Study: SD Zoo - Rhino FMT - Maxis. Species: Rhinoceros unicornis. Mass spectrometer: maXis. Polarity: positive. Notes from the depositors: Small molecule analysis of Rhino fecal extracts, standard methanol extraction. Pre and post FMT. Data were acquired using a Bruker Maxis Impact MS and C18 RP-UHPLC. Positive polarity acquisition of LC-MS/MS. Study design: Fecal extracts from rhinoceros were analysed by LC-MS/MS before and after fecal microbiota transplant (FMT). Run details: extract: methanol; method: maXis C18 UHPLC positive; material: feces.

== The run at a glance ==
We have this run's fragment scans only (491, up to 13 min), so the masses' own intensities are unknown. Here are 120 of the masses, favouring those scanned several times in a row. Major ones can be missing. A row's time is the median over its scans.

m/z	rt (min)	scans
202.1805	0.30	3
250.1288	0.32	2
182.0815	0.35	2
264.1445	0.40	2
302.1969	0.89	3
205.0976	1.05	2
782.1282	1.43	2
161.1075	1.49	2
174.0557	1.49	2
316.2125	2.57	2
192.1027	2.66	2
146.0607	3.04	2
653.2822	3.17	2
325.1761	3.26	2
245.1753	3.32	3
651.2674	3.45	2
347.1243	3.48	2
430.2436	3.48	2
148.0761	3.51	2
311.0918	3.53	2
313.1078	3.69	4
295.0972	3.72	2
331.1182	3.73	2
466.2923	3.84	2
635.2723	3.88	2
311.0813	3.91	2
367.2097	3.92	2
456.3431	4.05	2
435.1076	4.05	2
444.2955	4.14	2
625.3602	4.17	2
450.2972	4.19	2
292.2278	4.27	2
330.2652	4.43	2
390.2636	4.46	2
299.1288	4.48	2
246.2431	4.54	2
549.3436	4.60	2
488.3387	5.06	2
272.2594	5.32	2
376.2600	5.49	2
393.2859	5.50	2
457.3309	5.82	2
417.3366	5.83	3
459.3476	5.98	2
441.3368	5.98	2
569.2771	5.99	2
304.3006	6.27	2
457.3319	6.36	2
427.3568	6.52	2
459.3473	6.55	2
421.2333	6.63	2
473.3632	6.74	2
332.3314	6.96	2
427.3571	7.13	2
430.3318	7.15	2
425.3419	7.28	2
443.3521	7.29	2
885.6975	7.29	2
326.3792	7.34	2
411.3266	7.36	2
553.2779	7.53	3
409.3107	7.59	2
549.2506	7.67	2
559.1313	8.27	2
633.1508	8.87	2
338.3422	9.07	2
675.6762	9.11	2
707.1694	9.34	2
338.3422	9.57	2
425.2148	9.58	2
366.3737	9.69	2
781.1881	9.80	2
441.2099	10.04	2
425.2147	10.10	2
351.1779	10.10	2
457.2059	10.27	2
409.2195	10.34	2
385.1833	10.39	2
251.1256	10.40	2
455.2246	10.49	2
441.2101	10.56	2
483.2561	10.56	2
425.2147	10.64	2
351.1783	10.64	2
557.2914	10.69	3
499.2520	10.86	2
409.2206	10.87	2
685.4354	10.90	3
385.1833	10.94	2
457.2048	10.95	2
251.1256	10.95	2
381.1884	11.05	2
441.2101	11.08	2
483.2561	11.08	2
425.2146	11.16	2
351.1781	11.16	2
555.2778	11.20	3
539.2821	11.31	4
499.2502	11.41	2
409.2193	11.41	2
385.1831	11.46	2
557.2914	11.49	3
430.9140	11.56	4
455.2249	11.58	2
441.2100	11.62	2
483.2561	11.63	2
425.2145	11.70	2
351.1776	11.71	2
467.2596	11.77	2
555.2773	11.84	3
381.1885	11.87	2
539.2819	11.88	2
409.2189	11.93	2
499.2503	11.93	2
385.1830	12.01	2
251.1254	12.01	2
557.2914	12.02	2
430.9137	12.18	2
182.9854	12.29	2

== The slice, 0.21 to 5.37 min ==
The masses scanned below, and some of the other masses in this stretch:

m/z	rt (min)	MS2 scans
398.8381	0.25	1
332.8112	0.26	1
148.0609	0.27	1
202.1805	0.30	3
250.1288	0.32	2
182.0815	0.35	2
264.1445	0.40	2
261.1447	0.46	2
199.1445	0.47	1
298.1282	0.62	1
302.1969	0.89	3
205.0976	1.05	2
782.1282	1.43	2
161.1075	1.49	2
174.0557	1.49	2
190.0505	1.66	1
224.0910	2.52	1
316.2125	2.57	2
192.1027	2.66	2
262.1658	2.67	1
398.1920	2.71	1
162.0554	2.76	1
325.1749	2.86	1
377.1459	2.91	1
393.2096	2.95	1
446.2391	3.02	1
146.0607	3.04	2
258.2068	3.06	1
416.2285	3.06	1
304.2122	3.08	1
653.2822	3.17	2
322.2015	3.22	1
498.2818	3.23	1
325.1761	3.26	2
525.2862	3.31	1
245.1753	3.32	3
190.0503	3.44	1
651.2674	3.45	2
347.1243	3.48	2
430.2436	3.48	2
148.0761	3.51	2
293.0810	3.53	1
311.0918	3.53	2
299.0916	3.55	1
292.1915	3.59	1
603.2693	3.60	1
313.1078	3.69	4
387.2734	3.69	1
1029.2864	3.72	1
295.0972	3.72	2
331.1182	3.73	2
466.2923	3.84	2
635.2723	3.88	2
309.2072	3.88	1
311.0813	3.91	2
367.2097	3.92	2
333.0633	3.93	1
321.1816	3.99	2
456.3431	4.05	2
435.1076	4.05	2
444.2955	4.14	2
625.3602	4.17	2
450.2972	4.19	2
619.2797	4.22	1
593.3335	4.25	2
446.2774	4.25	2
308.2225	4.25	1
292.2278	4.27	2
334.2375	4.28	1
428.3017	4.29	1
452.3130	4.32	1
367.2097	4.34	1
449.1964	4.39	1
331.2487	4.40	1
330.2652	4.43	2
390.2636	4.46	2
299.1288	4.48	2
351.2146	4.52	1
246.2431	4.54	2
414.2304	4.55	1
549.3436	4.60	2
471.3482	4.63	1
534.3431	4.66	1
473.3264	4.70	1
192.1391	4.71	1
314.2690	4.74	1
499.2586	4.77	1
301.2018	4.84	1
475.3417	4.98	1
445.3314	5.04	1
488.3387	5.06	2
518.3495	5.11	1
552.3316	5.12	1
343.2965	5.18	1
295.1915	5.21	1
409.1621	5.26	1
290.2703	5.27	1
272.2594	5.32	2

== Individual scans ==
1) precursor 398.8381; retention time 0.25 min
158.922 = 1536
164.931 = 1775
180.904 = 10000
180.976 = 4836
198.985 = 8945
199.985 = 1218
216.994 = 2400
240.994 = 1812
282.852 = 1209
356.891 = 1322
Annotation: Likely inorganic or metal-containing ion. (p = 0.80)

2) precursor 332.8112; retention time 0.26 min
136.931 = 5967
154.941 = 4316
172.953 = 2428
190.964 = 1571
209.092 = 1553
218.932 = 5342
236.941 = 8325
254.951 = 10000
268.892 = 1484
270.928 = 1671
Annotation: No confident match or formula.

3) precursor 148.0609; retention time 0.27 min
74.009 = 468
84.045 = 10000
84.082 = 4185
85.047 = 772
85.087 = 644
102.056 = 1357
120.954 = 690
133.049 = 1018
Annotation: [M+H]+ of C5H9NO4: glutamic acid, NC(CCC(=O)O)C(=O)O. (p = 0.97). Class: Carboxylic acids and derivatives.
Peak formulas, by exact mass:
84.045: C4H6NO+
102.056: C4H8NO2+
Chance of each structure for C5H9NO4 [M+H]+:
glutamic acid, NC(CCC(=O)O)C(=O)O: 97%
not listed: 3%

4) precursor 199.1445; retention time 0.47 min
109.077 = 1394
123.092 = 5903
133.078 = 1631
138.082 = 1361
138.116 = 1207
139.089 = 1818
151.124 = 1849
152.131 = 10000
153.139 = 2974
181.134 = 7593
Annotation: Composition C10H19N2O2+; not identified further. (p = 0.96).
Peak formulas, by exact mass:
109.077: C6H9N2+
123.092: C7H11N2+
151.124: C9H15N2+
153.139: C9H17N2+
181.134: C10H17N2O+

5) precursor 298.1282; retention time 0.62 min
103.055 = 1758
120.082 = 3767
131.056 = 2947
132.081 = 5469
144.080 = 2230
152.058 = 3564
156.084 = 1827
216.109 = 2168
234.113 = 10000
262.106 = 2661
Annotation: Likely formula C14H19NO6 ([M+H]+, ion C14H20NO6+). (p = 0.94).
Peak formulas, by exact mass:
103.055: C8H7+
120.082: C8H10N+
132.081: C9H10N+
234.113: C13H16NO3+
Chance of each structure for C14H19NO6 [M+H]+:
O=C(O)C(Cc1ccccc1)NCC1(O)OCC(O)C1O: 28%
O=CC(NC(Cc1ccccc1)C(=O)O)C(O)C(O)CO (in silico): 5%
O=C(O)C(Cc1ccccc1)N=CC(O)C(O)C(O)CO (in silico): 3%
not listed: 64%

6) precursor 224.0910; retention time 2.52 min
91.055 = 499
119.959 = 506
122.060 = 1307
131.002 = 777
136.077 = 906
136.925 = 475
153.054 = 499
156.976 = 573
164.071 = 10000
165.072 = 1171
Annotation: Composition C11H14NO4+; not identified further. (p = 1.00).
Peak formulas, by exact mass:
91.055: C7H7+
122.060: C7H8NO+
136.077: C8H10NO+
164.071: C9H10NO2+

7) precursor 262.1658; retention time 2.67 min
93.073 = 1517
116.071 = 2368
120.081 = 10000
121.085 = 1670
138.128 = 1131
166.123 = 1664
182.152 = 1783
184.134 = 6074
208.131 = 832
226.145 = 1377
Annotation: Likely formula C12H23NO5 ([M+H]+, ion C12H24NO5+). (p = 0.90).
Peak formulas, by exact mass:
116.071: C5H10NO2+
120.081: C8H10N+
138.128: C9H16N+
166.123: C10H16NO+
184.134: C10H18NO2+
226.145: C12H20NO3+

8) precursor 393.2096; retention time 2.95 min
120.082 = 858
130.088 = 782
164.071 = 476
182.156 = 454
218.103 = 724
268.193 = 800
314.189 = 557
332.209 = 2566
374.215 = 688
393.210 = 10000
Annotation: Low-mass fragments fit 130.088 C6H12NO2+.

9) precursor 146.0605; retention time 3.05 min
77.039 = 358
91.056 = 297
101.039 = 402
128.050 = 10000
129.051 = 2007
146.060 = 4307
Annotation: Composition C9H8NO+; not identified further. (p = 1.00).
Peak formulas, by exact mass:
101.039: C8H5+
128.050: C9H6N+
146.060: C9H8NO+ (precursor)

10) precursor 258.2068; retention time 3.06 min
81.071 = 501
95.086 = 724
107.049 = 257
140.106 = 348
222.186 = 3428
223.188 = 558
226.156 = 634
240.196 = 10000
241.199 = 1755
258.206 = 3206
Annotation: Likely formula C14H27NO3 ([M+H]+, ion C14H28NO3+). (p = 0.92).
Peak formulas, by exact mass:
95.086: C7H11+
222.186: C14H24NO+
240.196: C14H26NO2+
258.206: C14H28NO3+ (precursor)
Chance of each structure for C14H27NO3 [M+H]+:
CC1NC(CCCCCCCC(=O)O)CCC1O: 21%
not listed: 79%

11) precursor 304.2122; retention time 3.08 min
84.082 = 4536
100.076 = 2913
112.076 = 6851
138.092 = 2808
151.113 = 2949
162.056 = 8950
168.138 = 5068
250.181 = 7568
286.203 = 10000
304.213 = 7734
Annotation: Likely formula C15H29NO5 ([M+H]+, ion C15H30NO5+). (p = 0.99).
Peak formulas, by exact mass:
84.082: C5H10N+
100.076: C5H10NO+
112.076: C6H10NO+
138.092: C8H12NO+
151.113: C10H15O+
168.138: C10H18NO+
250.181: C15H24NO2+
286.203: C15H28NO4+
304.213: C15H30NO5+ (precursor)
Chance of each structure for C15H29NO5 [M+H]+:
O=C(O)CCCCCCCC(O)CNCCCCC(=O)O (in silico): 11%
not listed: 89%

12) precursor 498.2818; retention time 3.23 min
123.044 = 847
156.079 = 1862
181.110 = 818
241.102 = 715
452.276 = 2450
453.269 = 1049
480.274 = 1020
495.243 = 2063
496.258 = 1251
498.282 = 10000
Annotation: Neutral losses: H2O to 480.274, CH2O2 to 452.276.

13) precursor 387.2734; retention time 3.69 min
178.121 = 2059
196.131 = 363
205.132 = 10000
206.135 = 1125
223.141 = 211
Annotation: Composition C20H36N4NaO2+; not identified further. (p = 0.98).
Peak formulas, by exact mass:
178.121: C9H17NNaO+
205.132: C10H18N2NaO+

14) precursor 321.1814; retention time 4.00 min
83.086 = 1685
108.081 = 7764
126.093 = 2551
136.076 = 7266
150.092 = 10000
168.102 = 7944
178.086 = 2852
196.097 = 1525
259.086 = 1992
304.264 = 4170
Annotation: Likely formula C17H24N2O4 ([M+H]+, ion C17H25N2O4+). (p = 0.87).
Peak formulas, by exact mass:
83.086: C6H11+
108.081: C7H10N+
126.093: C7H12NO+
136.076: C8H10NO+
150.092: C9H12NO+
168.102: C9H14NO2+
178.086: C10H12NO2+
196.097: C10H14NO3+

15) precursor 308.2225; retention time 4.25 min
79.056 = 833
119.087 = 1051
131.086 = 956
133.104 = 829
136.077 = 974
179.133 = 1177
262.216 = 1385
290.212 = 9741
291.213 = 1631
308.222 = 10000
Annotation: Composition C18H30NO3+; not identified further. (p = 0.99).
Peak formulas, by exact mass:
119.087: C9H11+
131.086: C10H11+
136.077: C8H10NO+
262.216: C17H28NO+
290.212: C18H28NO2+
308.222: C18H30NO3+ (precursor)

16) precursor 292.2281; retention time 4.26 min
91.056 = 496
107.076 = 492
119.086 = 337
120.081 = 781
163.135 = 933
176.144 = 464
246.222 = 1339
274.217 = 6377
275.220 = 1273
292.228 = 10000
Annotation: Likely formula C18H29NO2 ([M+H]+, ion C18H30NO2+). (p = 0.95).
Peak formulas, by exact mass:
119.086: C9H11+
120.081: C8H10N+
163.135: C11H17N+•
176.144: C12H18N+
246.222: C17H28N+
274.217: C18H28NO+
292.228: C18H30NO2+ (precursor)

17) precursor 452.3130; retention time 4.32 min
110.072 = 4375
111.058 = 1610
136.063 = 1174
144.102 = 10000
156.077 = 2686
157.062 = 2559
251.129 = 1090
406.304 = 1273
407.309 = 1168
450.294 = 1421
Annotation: Low-mass fragments fit 156.077 C6H10N3O2+.

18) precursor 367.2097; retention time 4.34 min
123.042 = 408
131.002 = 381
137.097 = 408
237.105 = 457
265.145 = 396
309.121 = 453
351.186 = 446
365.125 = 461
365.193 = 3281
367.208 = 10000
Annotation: Best ion formula, uncertain: C18H32NaO6+.

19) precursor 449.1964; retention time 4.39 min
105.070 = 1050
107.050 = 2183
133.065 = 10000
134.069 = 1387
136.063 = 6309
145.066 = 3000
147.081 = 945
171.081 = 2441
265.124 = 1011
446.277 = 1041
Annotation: Likely formula C27H28O6 ([M+H]+, ion C27H29O6+). (p = 0.81).
Peak formulas, by exact mass:
105.070: C8H9+
107.050: C7H7O+
133.065: C9H9O+
145.066: C10H9O+
147.081: C10H11O+
171.081: C12H11O+
265.124: C18H17O2+

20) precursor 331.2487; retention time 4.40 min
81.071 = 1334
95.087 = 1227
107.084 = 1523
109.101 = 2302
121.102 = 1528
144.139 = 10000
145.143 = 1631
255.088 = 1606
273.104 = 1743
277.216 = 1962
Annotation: Best ion formula, uncertain: C18H35O5+. Some main peaks are unassigned, so the spectrum may be mixed.

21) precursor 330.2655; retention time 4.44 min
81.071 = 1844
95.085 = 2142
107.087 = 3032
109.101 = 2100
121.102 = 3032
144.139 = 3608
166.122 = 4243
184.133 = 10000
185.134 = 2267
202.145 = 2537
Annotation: Best ion formula, uncertain: C18H36NO4+. (p = 0.71).
Peak formulas, by exact mass:
81.071: C6H9+
95.085: C7H11+
107.087: C8H11+
109.101: C8H13+
121.102: C9H13+
184.133: C10H18NO2+
202.145: C10H20NO3+

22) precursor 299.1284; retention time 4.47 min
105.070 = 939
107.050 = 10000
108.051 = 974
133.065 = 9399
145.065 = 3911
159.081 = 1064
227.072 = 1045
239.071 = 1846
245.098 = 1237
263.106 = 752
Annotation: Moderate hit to Enterolactone, Oc1cccc(CC2C(=O)OCC2Cc2cccc(O)c2)c1; C18H18O4 as [M+H]+. The formula is firmer than the structure.
Peak formulas, by exact mass:
105.070: C8H9+
107.050: C7H7O+
133.065: C9H9O+
145.065: C10H9O+
159.081: C11H11O+
245.098: C18H13O+
263.106: C18H15O2+

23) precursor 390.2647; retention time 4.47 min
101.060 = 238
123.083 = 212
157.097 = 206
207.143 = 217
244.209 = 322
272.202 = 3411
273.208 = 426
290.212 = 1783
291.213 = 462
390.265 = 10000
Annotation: Likely formula C23H35NO4 ([M+H]+, ion C23H36NO4+). (p = 0.77).
Peak formulas, by exact mass:
101.060: C5H9O2+
272.202: C18H26NO+
290.212: C18H28NO2+
390.265: C23H36NO4+ (precursor)

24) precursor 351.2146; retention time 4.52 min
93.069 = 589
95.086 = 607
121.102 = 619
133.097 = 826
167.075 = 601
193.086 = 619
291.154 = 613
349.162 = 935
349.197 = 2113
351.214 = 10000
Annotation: Best ion formula, uncertain: C18H32NaO5+. The call may need more than this one scan.

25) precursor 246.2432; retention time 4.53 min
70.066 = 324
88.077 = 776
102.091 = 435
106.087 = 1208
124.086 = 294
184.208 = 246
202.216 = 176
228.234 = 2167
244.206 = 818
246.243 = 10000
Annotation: Composition C14H32NO2+; not identified further. A better scan would help confirm this. (p = 0.98).
Peak formulas, by exact mass:
70.066: C4H8N+
102.091: C5H12NO+
106.087: C4H12NO2+
202.216: C12H28NO+
228.234: C14H30NO+
246.243: C14H32NO2+ (precursor)
Chance of each structure:
2-[decyl(2-hydroxyethyl)amino]ethanol, CCCCCCCCCCN(CCO)CCO as [M+H]+: 39%
Myristic acid, CCCCCCCCCCCCCC(=O)O as [M+NH4]+: 11%
not listed: 50%

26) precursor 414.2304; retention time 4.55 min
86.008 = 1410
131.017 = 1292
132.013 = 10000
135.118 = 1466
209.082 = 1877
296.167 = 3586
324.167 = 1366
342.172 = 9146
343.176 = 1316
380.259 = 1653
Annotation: Best ion formula, uncertain: C21H36NO5S+. (p = 0.74).
Peak formulas, by exact mass:
131.017: C5H7O2S+
132.013: C4H6NO2S+
135.118: C10H15+
209.082: C11H13O4+
342.172: C17H28NO4S+

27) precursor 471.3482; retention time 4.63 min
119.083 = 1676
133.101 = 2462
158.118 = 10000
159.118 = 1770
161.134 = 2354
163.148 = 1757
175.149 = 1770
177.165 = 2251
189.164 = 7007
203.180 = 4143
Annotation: Likely formula C30H46O4 ([M+H]+, ion C30H47O4+). (p = 0.92).
Peak formulas, by exact mass:
161.134: C12H17+
163.148: C12H19+
175.149: C13H19+
177.165: C13H21+
189.164: C14H21+
203.180: C15H23+

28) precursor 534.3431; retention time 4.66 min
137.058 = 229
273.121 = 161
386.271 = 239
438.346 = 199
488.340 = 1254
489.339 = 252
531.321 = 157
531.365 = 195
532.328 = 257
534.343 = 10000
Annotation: Neutral losses: CH2O2 to 488.340.

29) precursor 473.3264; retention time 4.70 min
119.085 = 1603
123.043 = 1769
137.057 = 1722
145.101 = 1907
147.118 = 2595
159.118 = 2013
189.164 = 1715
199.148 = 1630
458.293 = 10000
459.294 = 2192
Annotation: Best ion formula, uncertain: C29H45O5+. A better scan would help confirm this. Some main peaks are unassigned, so the spectrum may be mixed.

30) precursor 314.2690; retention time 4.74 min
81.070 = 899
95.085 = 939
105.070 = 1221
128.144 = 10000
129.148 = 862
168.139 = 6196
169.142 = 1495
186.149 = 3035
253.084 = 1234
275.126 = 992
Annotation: Composition C18H36NO3+; not identified further. (p = 0.98).
Peak formulas, by exact mass:
81.070: C6H9+
105.070: C8H9+
128.144: C8H18N+
168.139: C10H18NO+
186.149: C10H20NO2+

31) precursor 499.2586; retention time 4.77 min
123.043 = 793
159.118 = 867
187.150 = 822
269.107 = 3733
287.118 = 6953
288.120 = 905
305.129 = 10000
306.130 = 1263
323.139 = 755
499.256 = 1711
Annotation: Low-mass fragments fit 159.118 C12H15+.

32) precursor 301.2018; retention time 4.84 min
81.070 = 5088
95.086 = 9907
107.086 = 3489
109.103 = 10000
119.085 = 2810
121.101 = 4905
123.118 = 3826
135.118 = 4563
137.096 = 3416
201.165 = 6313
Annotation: Likely formula C16H28O5 ([M+H]+, ion C16H29O5+). (p = 0.97).
Peak formulas, by exact mass:
81.070: C6H9+
95.086: C7H11+
107.086: C8H11+
119.085: C9H11+
121.101: C9H13+
123.118: C9H15+
135.118: C10H15+
137.096: C9H13O+
201.165: C15H21+

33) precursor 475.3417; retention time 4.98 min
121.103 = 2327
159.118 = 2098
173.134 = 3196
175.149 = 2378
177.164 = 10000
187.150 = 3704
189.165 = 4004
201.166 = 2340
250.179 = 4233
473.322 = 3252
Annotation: Likely formula C29H46O5 ([M+H]+, ion C29H47O5+). (p = 0.90).
Peak formulas, by exact mass:
159.118: C12H15+
173.134: C13H17+
175.149: C13H19+
177.164: C13H21+
189.165: C14H21+
201.166: C15H21+

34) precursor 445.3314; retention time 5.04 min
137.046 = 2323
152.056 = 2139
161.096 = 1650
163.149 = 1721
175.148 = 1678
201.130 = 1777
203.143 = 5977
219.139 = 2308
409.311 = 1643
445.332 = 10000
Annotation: Best ion formula, uncertain: C28H45O4+. (p = 0.86).
Peak formulas, by exact mass:
161.096: C11H13O+
163.149: C12H19+
175.148: C13H19+
203.143: C14H19O+
219.139: C14H19O2+
409.311: C28H41O2+
445.332: C28H45O4+ (precursor)

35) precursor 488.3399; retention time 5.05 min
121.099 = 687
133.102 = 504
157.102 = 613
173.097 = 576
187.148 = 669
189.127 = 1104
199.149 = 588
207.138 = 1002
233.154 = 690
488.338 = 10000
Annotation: Best ion formula, uncertain: C29H46NO5+. A better scan would help confirm this. (p = 0.74).
Peak formulas, by exact mass:
133.102: C10H13+
157.102: C12H13+
173.097: C12H13O+
187.148: C14H19+
189.127: C13H17O+
199.149: C15H19+
207.138: C13H19O2+
233.154: C15H21O2+
488.338: C29H46NO5+ (precursor)

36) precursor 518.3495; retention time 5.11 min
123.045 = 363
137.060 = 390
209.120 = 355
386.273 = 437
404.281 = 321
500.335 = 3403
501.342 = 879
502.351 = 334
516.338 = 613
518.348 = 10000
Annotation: Best ion formula, uncertain: C30H48NO6+.

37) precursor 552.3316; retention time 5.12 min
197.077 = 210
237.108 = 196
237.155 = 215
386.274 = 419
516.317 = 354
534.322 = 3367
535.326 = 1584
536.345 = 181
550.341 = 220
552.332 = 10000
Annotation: Best ion formula, uncertain: C33H46NO6+. A better scan would help confirm this. (p = 0.80).
Peak formulas, by exact mass:
534.322: C33H44NO5+
552.332: C33H46NO6+ (precursor)

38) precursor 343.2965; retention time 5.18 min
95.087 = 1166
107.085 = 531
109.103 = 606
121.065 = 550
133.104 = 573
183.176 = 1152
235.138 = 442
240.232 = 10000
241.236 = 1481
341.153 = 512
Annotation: Composition C19H39N2O3+; not identified further. (p = 1.00).
Peak formulas, by exact mass:
107.085: C8H11+
121.065: C8H9O+
183.176: C12H23O+
240.232: C15H30NO+

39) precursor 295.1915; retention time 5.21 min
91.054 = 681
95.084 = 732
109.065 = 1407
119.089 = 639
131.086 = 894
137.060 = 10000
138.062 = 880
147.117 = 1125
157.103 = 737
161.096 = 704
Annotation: Likely formula C17H26O4 ([M+H]+, ion C17H27O4+). (p = 0.81).
Peak formulas, by exact mass:
91.054: C7H7+
109.065: C7H9O+
131.086: C10H11+
137.060: C8H9O2+
147.117: C11H15+
161.096: C11H13O+

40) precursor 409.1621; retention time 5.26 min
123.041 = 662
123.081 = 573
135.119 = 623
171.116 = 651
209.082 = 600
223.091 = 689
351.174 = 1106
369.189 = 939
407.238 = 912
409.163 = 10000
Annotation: Best ion formula, uncertain: C22H26NaO6+. A better scan would help confirm this.

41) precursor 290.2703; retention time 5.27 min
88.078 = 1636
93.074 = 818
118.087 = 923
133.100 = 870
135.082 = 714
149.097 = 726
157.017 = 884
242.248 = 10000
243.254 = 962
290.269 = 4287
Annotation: Likely formula C16H35NO3 ([M+H]+, ion C16H36NO3+). (p = 0.76). Class: Organonitrogen compounds.
Peak formulas, by exact mass:
118.087: C5H12NO2+
242.248: C15H32NO+
290.269: C16H36NO3+ (precursor)
Chance of each structure for C16H35NO3 [M+H]+:
N,N-bis(2-hydroxyethyl)dodecan-1-amine oxide, CCCCCCCCCCCC[N+]([O-])(CCO)CCO: 46%
not listed: 54%

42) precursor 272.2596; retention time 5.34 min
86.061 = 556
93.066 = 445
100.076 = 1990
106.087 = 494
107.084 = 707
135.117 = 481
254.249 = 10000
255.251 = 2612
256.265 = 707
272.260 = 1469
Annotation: Composition C16H34NO2+; not identified further. A better scan would help confirm this. (p = 0.95).
Peak formulas, by exact mass:
86.061: C4H8NO+
100.076: C5H10NO+
106.087: C4H12NO2+
135.117: C10H15+
254.249: C16H32NO+
272.260: C16H34NO2+ (precursor)

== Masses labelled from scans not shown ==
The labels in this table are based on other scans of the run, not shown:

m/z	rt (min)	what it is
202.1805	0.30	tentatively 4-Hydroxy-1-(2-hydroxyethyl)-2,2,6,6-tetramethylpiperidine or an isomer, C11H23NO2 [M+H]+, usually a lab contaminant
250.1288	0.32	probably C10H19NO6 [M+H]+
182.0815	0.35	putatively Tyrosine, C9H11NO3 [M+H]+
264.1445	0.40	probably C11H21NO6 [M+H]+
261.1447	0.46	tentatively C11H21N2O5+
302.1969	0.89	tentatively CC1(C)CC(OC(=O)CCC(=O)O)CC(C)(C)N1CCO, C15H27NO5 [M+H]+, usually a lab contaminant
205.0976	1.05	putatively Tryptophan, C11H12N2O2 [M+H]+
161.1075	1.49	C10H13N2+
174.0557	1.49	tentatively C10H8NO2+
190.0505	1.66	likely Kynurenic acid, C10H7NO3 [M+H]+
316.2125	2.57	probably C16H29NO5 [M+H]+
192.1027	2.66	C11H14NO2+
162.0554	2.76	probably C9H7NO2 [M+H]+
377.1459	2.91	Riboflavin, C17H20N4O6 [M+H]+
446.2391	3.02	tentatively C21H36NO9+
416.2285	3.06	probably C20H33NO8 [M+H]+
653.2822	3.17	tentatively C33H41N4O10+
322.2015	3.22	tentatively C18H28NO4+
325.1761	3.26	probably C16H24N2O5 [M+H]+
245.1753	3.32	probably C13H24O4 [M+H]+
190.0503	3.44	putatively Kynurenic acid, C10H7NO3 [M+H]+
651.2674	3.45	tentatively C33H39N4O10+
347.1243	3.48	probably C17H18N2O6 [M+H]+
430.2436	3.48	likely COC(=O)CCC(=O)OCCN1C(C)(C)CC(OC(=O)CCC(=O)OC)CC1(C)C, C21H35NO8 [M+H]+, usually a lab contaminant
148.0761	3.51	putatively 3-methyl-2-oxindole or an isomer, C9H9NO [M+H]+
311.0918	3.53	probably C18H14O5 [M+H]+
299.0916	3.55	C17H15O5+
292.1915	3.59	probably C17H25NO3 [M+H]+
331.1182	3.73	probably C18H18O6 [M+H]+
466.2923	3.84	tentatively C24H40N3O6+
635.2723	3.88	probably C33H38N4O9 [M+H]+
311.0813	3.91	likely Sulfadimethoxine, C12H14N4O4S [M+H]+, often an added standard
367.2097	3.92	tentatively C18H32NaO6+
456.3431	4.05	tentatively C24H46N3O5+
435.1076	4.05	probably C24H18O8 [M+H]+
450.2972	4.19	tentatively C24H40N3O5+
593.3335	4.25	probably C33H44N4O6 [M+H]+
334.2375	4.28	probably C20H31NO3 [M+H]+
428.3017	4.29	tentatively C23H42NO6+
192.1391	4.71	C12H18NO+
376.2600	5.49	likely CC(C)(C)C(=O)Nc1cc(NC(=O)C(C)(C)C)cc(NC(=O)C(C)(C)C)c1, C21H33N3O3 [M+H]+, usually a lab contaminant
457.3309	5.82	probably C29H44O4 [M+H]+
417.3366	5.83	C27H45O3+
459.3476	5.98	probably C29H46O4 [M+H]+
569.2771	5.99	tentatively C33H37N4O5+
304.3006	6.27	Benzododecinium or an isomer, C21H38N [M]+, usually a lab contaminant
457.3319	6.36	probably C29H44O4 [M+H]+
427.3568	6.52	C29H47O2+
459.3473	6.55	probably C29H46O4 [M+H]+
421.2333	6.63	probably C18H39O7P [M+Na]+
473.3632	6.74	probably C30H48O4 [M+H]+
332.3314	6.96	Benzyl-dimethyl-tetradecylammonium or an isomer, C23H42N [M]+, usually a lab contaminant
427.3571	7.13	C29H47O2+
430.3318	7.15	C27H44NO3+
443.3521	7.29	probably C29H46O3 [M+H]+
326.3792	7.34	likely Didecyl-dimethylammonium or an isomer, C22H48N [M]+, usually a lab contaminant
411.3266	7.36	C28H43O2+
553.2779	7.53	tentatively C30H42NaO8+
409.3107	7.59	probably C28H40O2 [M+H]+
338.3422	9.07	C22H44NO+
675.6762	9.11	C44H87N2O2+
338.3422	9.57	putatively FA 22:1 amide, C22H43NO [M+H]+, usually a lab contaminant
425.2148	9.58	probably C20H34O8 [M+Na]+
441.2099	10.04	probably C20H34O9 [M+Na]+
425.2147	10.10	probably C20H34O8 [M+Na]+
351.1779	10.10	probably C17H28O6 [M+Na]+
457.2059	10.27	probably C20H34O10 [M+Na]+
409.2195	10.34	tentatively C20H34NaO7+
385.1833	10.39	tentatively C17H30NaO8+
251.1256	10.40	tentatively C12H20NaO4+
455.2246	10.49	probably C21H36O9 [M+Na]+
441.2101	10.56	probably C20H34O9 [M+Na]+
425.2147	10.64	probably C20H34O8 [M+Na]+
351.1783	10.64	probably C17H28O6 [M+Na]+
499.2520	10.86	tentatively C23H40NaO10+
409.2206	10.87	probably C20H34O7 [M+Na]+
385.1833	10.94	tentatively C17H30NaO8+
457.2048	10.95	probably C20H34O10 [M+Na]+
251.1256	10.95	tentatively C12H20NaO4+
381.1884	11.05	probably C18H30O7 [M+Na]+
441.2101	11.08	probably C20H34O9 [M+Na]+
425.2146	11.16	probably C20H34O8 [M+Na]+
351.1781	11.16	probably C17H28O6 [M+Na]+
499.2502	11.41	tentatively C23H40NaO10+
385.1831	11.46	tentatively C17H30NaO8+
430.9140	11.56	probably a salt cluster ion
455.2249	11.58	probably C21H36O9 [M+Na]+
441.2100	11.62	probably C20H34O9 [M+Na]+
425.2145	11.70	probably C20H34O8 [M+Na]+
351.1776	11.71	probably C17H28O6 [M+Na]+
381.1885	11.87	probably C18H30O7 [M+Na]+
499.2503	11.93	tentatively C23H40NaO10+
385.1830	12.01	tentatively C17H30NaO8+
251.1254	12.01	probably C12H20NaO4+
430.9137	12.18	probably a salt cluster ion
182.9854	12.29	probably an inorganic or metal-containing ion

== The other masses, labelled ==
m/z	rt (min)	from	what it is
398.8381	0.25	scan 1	probably an inorganic or metal-containing ion
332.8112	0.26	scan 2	no label
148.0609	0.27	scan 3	glutamic acid, C5H9NO4 [M+H]+
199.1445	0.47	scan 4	C10H19N2O2+
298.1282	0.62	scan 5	probably C14H19NO6 [M+H]+
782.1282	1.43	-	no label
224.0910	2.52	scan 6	C11H14NO4+
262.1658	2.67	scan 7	probably C12H23NO5 [M+H]+
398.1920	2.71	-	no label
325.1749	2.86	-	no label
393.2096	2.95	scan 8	no label
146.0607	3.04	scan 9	C9H8NO+
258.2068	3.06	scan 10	probably C14H27NO3 [M+H]+
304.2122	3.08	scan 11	probably C15H29NO5 [M+H]+
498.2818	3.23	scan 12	no label
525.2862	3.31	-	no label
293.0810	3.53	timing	probably [M+H-H2O]+ of the molecule that gives 311.0918 (C18H14O5)
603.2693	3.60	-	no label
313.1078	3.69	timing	probably [M+H-H2O]+ of the molecule that gives 331.1182 (C18H18O6)
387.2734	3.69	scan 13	C20H36N4NaO2+
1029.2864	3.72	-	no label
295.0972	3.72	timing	probably [M+H-2H2O]+ of the molecule that gives 331.1182 (C18H18O6)
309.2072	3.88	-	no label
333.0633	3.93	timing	probably [M+Na]+ of the molecule that gives 311.0813 (likely Sulfadimethoxine), often an added standard
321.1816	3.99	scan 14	probably C17H24N2O4 [M+H]+
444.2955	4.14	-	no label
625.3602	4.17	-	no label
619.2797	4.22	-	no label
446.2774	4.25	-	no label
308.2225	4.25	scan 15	C18H30NO3+
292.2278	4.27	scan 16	probably C18H29NO2 [M+H]+
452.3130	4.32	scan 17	no label
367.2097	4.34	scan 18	tentatively C18H32NaO6+
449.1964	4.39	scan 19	probably C27H28O6 [M+H]+
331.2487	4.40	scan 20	tentatively C18H35O5+ (the spectrum may be mixed)
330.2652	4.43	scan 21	tentatively C18H36NO4+
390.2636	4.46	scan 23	probably C23H35NO4 [M+H]+
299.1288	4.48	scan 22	tentatively Enterolactone or an isomer, C18H18O4 [M+H]+
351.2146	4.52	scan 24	tentatively C18H32NaO5+
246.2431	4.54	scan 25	probably C14H32NO2+
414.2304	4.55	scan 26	tentatively C21H36NO5S+
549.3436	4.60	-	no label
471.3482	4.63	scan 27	probably C30H46O4 [M+H]+
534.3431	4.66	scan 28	no label
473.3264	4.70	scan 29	tentatively C29H45O5+ (the spectrum may be mixed)
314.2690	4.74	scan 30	C18H36NO3+
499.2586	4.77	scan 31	no label
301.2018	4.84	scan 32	probably C16H28O5 [M+H]+
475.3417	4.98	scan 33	probably C29H46O5 [M+H]+
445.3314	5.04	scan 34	tentatively C28H45O4+
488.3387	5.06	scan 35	tentatively C29H46NO5+
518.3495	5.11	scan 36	tentatively C30H48NO6+
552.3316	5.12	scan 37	tentatively C33H46NO6+
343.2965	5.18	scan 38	C19H39N2O3+
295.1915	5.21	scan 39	probably C17H26O4 [M+H]+
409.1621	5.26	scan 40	tentatively C22H26NaO6+
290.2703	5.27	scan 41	probably C16H35NO3 [M+H]+
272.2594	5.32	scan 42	probably C16H34NO2+
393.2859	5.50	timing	probably [M+NH4]+ of the molecule that gives 376.2600 (C21H33N3O3), usually a lab contaminant
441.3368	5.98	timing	probably [M+H-H2O]+ of the molecule that gives 459.3476 (C29H46O4)
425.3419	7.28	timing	probably [M+H-H2O]+ of the molecule that gives 443.3521 (C29H46O3)
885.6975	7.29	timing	probably [2M+H]+ of the molecule that gives 443.3521 (C29H46O3)
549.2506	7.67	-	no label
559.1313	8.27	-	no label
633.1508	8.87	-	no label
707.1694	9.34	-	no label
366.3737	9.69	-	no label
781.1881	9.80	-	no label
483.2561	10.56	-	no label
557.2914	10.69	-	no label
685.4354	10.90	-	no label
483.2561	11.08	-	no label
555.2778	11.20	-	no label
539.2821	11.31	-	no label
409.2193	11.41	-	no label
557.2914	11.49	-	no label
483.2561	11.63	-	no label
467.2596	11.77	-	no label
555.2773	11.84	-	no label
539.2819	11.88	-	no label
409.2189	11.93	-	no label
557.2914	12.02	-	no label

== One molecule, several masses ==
- At 3.53 min, 2 masses probably come from one molecule, C18H14O5: 311.0918 [M+H]+ and 293.0810 [M+H-H2O]+.
- At 3.73 min, 3 masses probably come from one molecule, C18H18O6: 331.1182 [M+H]+, 313.1078 [M+H-H2O]+ and 295.0972 [M+H-2H2O]+.
- At 3.91 min, 2 masses probably come from one molecule, likely Sulfadimethoxine (C12H14N4O4S), often an added standard: 311.0813 [M+H]+ and 333.0633 [M+Na]+.
- At 5.49 min, 2 masses probably come from one molecule, likely CC(C)(C)C(=O)Nc1cc(NC(=O)C(C)(C)C)cc(NC(=O)C(C)(C)C)c1 (C21H33N3O3), usually a lab contaminant: 376.2600 [M+H]+ and 393.2859 [M+NH4]+.
- At 5.98 min, 2 masses probably come from one molecule, C29H46O4: 459.3476 [M+H]+ and 441.3368 [M+H-H2O]+.
- At 7.29 min, 3 masses probably come from one molecule, C29H46O3: 443.3521 [M+H]+, 425.3419 [M+H-H2O]+ and 885.6975 [2M+H]+.